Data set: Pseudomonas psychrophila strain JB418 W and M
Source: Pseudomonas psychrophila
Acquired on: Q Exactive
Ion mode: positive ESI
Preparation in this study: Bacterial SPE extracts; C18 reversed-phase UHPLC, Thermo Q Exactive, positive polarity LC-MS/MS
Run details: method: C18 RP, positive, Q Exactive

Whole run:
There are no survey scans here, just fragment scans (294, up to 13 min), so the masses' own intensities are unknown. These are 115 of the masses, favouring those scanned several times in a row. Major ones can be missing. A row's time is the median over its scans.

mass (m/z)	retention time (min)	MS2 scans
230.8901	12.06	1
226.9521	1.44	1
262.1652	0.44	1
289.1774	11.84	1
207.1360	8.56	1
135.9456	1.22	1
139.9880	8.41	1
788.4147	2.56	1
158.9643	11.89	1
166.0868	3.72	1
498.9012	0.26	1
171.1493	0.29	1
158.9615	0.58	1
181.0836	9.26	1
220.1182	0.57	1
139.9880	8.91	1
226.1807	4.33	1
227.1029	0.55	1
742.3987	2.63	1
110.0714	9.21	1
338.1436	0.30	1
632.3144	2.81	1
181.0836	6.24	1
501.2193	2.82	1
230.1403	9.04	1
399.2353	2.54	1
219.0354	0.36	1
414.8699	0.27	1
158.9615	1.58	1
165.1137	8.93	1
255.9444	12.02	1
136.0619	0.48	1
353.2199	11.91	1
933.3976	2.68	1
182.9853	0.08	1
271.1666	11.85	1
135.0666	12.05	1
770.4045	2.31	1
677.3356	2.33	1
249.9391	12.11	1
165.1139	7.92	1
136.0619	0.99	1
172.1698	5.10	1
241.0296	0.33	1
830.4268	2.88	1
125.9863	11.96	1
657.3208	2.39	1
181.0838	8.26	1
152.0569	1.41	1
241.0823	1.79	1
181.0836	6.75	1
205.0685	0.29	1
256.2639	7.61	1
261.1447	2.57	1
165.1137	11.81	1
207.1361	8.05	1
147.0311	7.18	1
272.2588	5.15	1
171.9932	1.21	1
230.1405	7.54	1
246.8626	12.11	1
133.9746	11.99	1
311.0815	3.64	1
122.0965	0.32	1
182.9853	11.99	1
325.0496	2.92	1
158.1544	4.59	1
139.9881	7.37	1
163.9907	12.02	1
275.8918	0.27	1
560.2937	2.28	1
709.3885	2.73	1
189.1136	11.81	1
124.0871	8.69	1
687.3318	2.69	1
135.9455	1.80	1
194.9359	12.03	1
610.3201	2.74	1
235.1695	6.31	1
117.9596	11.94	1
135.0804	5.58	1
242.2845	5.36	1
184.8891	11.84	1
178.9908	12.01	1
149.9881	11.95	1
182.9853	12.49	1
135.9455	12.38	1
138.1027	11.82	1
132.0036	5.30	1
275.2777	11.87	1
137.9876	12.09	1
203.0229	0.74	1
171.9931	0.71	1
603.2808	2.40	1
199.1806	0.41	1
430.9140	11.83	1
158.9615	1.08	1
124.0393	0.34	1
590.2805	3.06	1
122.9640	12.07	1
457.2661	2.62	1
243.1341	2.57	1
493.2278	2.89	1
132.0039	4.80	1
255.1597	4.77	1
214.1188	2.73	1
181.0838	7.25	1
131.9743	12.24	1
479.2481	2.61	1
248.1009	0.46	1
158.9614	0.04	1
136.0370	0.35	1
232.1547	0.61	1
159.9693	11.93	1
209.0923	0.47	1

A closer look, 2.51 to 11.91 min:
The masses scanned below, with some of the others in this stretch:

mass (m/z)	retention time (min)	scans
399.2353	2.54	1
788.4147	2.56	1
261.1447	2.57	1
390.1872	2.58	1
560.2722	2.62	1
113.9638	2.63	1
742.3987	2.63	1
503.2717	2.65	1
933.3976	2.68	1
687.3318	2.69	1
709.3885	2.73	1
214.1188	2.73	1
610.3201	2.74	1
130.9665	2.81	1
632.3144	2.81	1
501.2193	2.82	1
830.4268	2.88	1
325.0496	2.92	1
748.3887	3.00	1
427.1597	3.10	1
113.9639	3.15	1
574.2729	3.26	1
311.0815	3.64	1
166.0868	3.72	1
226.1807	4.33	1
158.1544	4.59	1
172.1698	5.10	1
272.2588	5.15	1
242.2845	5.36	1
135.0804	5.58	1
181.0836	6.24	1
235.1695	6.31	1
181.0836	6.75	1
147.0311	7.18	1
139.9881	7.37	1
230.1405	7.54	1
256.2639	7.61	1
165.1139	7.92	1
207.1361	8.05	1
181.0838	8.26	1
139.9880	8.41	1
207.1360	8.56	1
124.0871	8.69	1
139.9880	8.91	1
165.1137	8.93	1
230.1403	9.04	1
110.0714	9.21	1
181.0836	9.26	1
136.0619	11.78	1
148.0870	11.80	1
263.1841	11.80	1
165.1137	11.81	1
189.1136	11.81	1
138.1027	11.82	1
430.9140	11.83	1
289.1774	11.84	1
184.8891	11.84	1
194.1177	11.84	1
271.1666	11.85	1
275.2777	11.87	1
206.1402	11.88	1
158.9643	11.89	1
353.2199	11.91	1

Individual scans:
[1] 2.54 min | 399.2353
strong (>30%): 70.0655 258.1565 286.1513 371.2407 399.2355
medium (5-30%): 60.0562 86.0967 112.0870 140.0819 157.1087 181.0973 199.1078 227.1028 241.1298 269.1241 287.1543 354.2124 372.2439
Best ion formula, uncertain: C17H31N6O5+. (p = 0.54).
Peak assignments:
- 70.0655 C4H8N+
- 86.0967 C5H12N+
- 112.0870 C5H10N3+
- 140.0819 C6H10N3O+
- 157.1087 C6H13N4O+
- 181.0973 C9H13N2O2+
- 199.1078 C9H15N2O3+
- 227.1028 C10H15N2O4+
- 241.1298 C10H17N4O3+
- 258.1565 C10H20N5O3+
- 269.1241 C11H17N4O4+
- 286.1513 C11H20N5O4+
- 371.2407 C16H31N6O4+
- 399.2355 C17H31N6O5+ precursor

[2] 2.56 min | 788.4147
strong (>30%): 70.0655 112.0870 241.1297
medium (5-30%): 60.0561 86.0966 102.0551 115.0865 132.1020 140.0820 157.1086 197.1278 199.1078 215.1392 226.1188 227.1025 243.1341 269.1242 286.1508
Ion C33H58N9O13+, likely [M+H]+ of C33H57N9O13; structure open. (p = 0.82). Class: Polypeptides.
Peak assignments:
- 70.0655 C4H8N+
- 86.0966 C5H12N+
- 102.0551 C4H8NO2+
- 112.0870 C5H10N3+
- 115.0865 C5H11N2O+
- 132.1020 C6H14NO2+
- 140.0820 C6H10N3O+
- 157.1086 C6H13N4O+
- 197.1278 C10H17N2O2+
- 199.1078 C9H15N2O3+
- 215.1392 C10H19N2O3+
- 226.1188 C10H16N3O3+
- 227.1025 C10H15N2O4+
- 241.1297 C10H17N4O3+

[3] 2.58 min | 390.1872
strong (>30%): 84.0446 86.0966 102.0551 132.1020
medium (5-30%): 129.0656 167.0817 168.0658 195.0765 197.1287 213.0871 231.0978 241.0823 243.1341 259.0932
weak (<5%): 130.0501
[M+H]+ of C16H27N3O8; a weak lead is Glu-Glu-Leu, CC(C)CC(NC(=O)C(CCC(=O)O)NC(=O)C(N)CCC(=O)O)C(=O)O or something close to it. (p = 0.52). Class: Polypeptides.
Structure candidates for C16H27N3O8 [M+H]+, most likely first:
- Glu-Glu-Leu, CC(C)CC(NC(=O)C(CCC(=O)O)NC(=O)C(N)CCC(=O)O)C(=O)O 0.34
- Glu-Glu-Ile, CCC(C)C(NC(=O)C(CCC(=O)O)NC(=O)C(N)CCC(=O)O)C(=O)O 0.10
- other 0.56
Peak assignments:
- 84.0446 C4H6NO+
- 86.0966 C5H12N+
- 102.0551 C4H8NO2+
- 129.0656 C5H9N2O2+
- 132.1020 C6H14NO2+
- 167.0817 C8H11N2O2+
- 168.0658 C8H10NO3+
- 195.0765 C9H11N2O3+
- 197.1287 C10H17N2O2+
- 213.0871 C9H13N2O4+
- 231.0978 C9H15N2O5+
- 241.0823 C10H13N2O5+
- 243.1341 C11H19N2O4+
- 259.0932 C10H15N2O6+

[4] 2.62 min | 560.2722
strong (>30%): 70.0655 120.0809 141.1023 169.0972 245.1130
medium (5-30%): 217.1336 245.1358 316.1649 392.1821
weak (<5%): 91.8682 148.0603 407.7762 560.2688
[M+H]+ of C27H37N5O8; probably CC(N)C(=O)N1CCCC1C(=O)NC(Cc1ccccc1)C(=O)N1CCCC1C(=O)NC(CCC(=O)O)C(=O)O or a near isomer. (p = 0.77). Class: Polypeptides.
Peak assignments:
- 70.0655 C4H8N+
- 120.0809 C8H10N+
- 141.1023 C7H13N2O+
- 169.0972 C8H13N2O2+
- 217.1336 C13H17N2O+
- 245.1130 C10H17N2O5+
- 316.1649 C17H22N3O3+
- 392.1821 C19H26N3O6+
- 560.2688 C27H38N5O8+ precursor

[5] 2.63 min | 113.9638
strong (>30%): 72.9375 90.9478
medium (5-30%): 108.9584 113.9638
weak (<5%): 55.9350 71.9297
Reads as inorganic or metal-containing ion. (p = 0.80)

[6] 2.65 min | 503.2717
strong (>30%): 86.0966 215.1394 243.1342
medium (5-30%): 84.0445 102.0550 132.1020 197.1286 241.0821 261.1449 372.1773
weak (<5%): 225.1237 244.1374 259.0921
[M+H]+ of C22H38N4O9; a weak lead is CC(C)CC(N)C(=O)NC(CCC(=O)O)C(=O)NC(CCC(=O)O)C(=O)NC(CC(C)C)C(=O)O or something close to it. (p = 0.52).
Structure candidates for C22H38N4O9 [M+H]+, most likely first:
- CC(C)CC(N)C(=O)NC(CCC(=O)O)C(=O)NC(CCC(=O)O)C(=O)NC(CC(C)C)C(=O)O 0.34
- other 0.66
Peak assignments:
- 84.0445 C4H6NO+
- 86.0966 C5H12N+
- 102.0550 C4H8NO2+
- 132.1020 C6H14NO2+
- 197.1286 C10H17N2O2+
- 215.1394 C10H19N2O3+
- 241.0821 C10H13N2O5+
- 243.1342 C11H19N2O4+
- 259.0921 C10H15N2O6+
- 261.1449 C11H21N2O5+
- 372.1773 C16H26N3O7+

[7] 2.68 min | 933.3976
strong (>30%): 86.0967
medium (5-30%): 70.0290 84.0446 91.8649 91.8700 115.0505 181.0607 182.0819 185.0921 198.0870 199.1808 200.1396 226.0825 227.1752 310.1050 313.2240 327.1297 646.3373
By mass alone: 115.0505 C4H7N2O2+, 86.0967 C5H12N+, 84.0446 C4H6NO+, 70.0290 C3H4NO+. Possible markers: 86.0967 (leucine or isoleucine immonium), 84.0446 (glutamate or glutamine fragment).

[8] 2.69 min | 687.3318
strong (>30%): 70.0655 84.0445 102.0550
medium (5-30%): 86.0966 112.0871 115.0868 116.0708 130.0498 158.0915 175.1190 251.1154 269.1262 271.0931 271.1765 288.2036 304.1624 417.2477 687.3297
By mass alone: 130.0498 C5H8NO3+, 116.0708 C5H10NO2+, 115.0868 C5H11N2O+, 112.0871 C5H10N3+, 102.0550 C4H8NO2+, 86.0966 C5H12N+, 84.0445 C4H6NO+, 70.0655 C4H8N+. Possible markers: 86.0966 (leucine or isoleucine immonium), 84.0445 (glutamate or glutamine fragment), 70.0655 (proline immonium).

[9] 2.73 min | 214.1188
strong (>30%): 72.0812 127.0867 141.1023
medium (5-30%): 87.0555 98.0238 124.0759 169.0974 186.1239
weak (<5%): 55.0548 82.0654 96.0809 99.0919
The ion is C9H16N3O3+. (p = 0.97). Class: Carboxylic acids and derivatives.
Structure candidates, most likely first:
- Asn-Val, CC(C)C(NC(=O)C(N)CC(N)=O)C(=O)O as [M+H-H2O]+ 0.22
- 2-[(2S,5S)-3,6-dioxo-5-propan-2-ylpiperazin-2-yl]acetamide, CC(C)C1NC(=O)C(CC(N)=O)NC1=O as [M+H]+ (in silico) 0.13
- other 0.65
Peak assignments:
- 72.0812 C4H10N+
- 87.0555 C3H7N2O+
- 96.0809 C6H10N+
- 98.0238 C4H4NO2+
- 124.0759 C7H10NO+
- 127.0867 C6H11N2O+
- 141.1023 C7H13N2O+
- 169.0974 C8H13N2O2+
- 186.1239 C8H16N3O2+

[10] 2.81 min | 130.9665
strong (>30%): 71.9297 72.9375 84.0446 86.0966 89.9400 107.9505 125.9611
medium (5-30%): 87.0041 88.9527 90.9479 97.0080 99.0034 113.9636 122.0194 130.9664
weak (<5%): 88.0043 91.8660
Reads as iron adduct ion (FeC2H5NO2+). (p = 0.97)

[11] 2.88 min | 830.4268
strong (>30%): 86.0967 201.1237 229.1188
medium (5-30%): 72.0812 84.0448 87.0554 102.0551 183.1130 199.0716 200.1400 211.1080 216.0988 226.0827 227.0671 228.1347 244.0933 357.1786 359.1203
Best ion formula, uncertain: C35H60N9O14+. (p = 0.82).
Peak assignments:
- 72.0812 C4H10N+
- 84.0448 C4H6NO+
- 86.0967 C5H12N+
- 87.0554 C3H7N2O+
- 102.0551 C4H8NO2+
- 183.1130 C9H15N2O2+
- 199.0716 C8H11N2O4+
- 200.1400 C9H18N3O2+
- 201.1237 C9H17N2O3+
- 211.1080 C10H15N2O3+
- 226.0827 C9H12N3O4+
- 228.1347 C10H18N3O3+
- 229.1188 C10H17N2O4+
- 244.0933 C9H14N3O5+

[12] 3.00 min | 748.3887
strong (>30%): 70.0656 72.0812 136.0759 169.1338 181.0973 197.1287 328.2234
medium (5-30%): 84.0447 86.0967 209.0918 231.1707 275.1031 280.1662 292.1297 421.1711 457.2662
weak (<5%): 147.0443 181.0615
[M+H]+ of C35H53N7O11; a weak lead is CC(C)CC(NC(=O)C(NC(=O)C1CCCN1C(=O)C(CCC(=O)O)NC(=O)C(CCC(N)=O)NC(=O)C(N)Cc1ccc(O)cc1)C(C)C)C(=O)O or something close to it. (p = 0.54). Class: Carboxylic acids and derivatives.
Peak assignments:
- 70.0656 C4H8N+
- 72.0812 C4H10N+
- 84.0447 C4H6NO+
- 86.0967 C5H12N+
- 136.0759 C8H10NO+
- 147.0443 C9H7O2+
- 169.1338 C9H17N2O+
- 181.0615 C8H9N2O3+
- 181.0973 C9H13N2O2+
- 197.1287 C10H17N2O2+
- 209.0918 C10H13N2O3+
- 231.1707 C11H23N2O3+
- 275.1031 C14H15N2O4+
- 280.1662 C14H22N3O3+
- 292.1297 C14H18N3O4+
- 328.2234 C16H30N3O4+

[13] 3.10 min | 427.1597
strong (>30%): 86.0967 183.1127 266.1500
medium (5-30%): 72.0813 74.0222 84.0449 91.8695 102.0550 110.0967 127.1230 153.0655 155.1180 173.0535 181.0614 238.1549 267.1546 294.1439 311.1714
By mass alone: 155.1180 C8H15N2O+, 127.1230 C7H15N2+, 110.0967 C7H12N+, 102.0550 C4H8NO2+, 86.0967 C5H12N+, 84.0449 C4H6NO+, 72.0813 C4H10N+. Possible markers: 86.0967 (leucine or isoleucine immonium).

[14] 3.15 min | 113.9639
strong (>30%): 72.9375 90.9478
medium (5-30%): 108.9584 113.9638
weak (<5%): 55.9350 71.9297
Reads as iron adduct ion (FeC2H4NO+). (p = 0.97)

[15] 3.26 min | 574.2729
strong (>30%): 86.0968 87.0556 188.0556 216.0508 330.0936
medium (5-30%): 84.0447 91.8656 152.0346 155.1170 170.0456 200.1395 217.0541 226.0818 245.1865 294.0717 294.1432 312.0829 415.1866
By mass alone: 87.0556 C3H7N2O+, 86.0968 C5H12N+, 84.0447 C4H6NO+. Possible markers: 86.0968 (leucine or isoleucine immonium), 84.0447 (glutamate or glutamine fragment). Formula candidates: C24H40N5O11+, score 0.32.

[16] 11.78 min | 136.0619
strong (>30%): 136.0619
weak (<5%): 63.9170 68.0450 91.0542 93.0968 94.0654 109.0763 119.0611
Best ion formula, uncertain: C5H6N5+.

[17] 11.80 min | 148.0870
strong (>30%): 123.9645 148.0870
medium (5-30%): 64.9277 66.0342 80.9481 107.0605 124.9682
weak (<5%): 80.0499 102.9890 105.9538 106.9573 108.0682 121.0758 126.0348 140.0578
Best ion formula, uncertain: C8H10N3+.

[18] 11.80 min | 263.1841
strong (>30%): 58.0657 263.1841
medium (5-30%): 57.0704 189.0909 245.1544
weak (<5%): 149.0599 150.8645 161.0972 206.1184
Best ion formula, uncertain: C16H24NO2+. What was isolated is the M+1 isotope of that ion. (p = 0.75)

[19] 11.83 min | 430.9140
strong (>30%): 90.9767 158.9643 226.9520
Reads as salt cluster ion. (p = 0.84)

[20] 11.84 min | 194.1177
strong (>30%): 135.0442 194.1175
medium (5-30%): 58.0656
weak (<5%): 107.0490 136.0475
[M]+ of C11H16NO2; best candidate, uncertain: (4-carboxyphenyl)methyl-trimethylazanium, C[N+](C)(C)Cc1ccc(C(=O)O)cc1. (p = 0.58).
Structure candidates for C11H16NO2 [M]+, most likely first:
- (4-carboxyphenyl)methyl-trimethylazanium, C[N+](C)(C)Cc1ccc(C(=O)O)cc1 0.58
- (3-carboxyphenyl)methyl-trimethylazanium, C[N+](C)(C)Cc1cccc(C(=O)O)c1 0.06
- other 0.36
Peak assignments:
- 58.0656 C3H8N+
- 107.0490 C7H7O+
- 135.0442 C8H7O2+
- 194.1175 C11H16NO2+ precursor

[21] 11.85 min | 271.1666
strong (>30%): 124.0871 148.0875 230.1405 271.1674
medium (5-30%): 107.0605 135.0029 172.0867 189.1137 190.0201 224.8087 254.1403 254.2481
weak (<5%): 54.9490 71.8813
Best ion formula, uncertain: C14H19N6+. (p = 0.58).
Peak assignments:
- 107.0605 C6H7N2+
- 124.0871 C6H10N3+
- 148.0875 C8H10N3+
- 172.0867 C10H10N3+
- 189.1137 C10H13N4+
- 230.1405 C12H16N5+
- 254.1403 C14H16N5+
- 271.1674 C14H19N6+ precursor

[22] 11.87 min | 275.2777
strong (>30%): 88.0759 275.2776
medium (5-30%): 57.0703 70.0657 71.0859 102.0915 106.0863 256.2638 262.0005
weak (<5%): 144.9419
By mass alone: 71.0859 C5H11+, 70.0657 C4H8N+, 57.0703 C4H9+. Possible markers: 70.0657 (proline immonium).

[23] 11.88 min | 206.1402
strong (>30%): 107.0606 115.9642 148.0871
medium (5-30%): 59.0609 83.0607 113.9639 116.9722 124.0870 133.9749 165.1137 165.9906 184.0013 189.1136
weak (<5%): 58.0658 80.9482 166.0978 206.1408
The ion is C10H16N5+. (p = 0.90).
Peak assignments:
- 59.0609 C2H7N2+
- 83.0607 C4H7N2+
- 107.0606 C6H7N2+
- 124.0870 C6H10N3+
- 148.0871 C8H10N3+
- 165.1137 C8H13N4+
- 189.1136 C10H13N4+
- 206.1408 C10H16N5+ precursor

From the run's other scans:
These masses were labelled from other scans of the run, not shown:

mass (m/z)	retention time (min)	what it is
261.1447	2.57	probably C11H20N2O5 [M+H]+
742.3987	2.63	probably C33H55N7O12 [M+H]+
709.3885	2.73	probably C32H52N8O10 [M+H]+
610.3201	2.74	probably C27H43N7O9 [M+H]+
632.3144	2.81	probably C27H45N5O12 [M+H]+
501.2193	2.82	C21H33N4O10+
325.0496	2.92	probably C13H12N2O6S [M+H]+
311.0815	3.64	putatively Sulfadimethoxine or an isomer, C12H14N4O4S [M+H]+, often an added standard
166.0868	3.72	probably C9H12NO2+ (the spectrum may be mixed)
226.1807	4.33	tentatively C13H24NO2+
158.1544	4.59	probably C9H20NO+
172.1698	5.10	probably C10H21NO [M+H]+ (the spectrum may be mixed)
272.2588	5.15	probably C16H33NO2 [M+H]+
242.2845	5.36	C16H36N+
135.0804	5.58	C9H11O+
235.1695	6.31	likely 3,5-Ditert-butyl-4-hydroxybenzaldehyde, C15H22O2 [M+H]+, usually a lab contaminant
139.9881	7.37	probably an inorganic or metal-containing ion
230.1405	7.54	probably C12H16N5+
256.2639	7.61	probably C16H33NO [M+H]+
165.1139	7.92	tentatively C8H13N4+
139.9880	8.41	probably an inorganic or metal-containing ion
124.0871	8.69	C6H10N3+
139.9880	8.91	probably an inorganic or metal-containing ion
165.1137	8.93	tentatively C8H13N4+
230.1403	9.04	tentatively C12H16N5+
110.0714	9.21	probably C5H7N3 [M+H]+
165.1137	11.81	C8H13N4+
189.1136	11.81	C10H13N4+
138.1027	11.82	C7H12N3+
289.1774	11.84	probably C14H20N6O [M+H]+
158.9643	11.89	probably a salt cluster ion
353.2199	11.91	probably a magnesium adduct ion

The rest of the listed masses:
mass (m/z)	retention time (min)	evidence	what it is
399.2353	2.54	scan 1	tentatively C17H31N6O5+
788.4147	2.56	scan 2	probably C33H57N9O13 [M+H]+
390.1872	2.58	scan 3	tentatively Glu-Glu-Leu or an isomer, C16H27N3O8 [M+H]+
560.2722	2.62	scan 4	likely CC(N)C(=O)N1CCCC1C(=O)NC(Cc1ccccc1)C(=O)N1CCCC1C(=O)NC(CCC(=O)O)C(=O)O or an isomer, C27H37N5O8 [M+H]+
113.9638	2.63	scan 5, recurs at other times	probably an inorganic or metal-containing ion (perhaps background, or a peak's tail)
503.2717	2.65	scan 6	tentatively CC(C)CC(N)C(=O)NC(CCC(=O)O)C(=O)NC(CCC(=O)O)C(=O)NC(CC(C)C)C(=O)O or an isomer, C22H38N4O9 [M+H]+
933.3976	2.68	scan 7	unassigned
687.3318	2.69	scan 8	unassigned
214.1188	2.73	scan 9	C9H16N3O3+
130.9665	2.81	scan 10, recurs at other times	probably an iron adduct ion (perhaps background, or a peak's tail)
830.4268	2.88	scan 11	tentatively C35H60N9O14+
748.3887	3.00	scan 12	tentatively CC(C)CC(NC(=O)C(NC(=O)C1CCCN1C(=O)C(CCC(=O)O)NC(=O)C(CCC(N)=O)NC(=O)C(N)Cc1ccc(O)cc1)C(C)C)C(=O)O or an isomer, C35H53N7O11 [M+H]+
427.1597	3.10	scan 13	unassigned
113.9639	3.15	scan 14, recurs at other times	probably an iron adduct ion (perhaps background, or a peak's tail)
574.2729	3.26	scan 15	unassigned
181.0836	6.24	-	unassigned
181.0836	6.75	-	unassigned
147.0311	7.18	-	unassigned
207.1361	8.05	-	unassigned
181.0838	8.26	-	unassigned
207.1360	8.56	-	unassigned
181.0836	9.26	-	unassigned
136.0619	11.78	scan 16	tentatively C5H6N5+
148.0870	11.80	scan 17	tentatively C8H10N3+
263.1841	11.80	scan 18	perhaps an isotope peak of C16H24NO2+
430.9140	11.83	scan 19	probably a salt cluster ion
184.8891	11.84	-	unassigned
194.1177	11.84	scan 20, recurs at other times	tentatively (4-carboxyphenyl)methyl-trimethylazanium, C11H16NO2 [M]+, usually a lab contaminant (perhaps background, or a peak's tail)
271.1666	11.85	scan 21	tentatively C14H19N6+
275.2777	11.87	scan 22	unassigned
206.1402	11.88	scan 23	C10H16N5+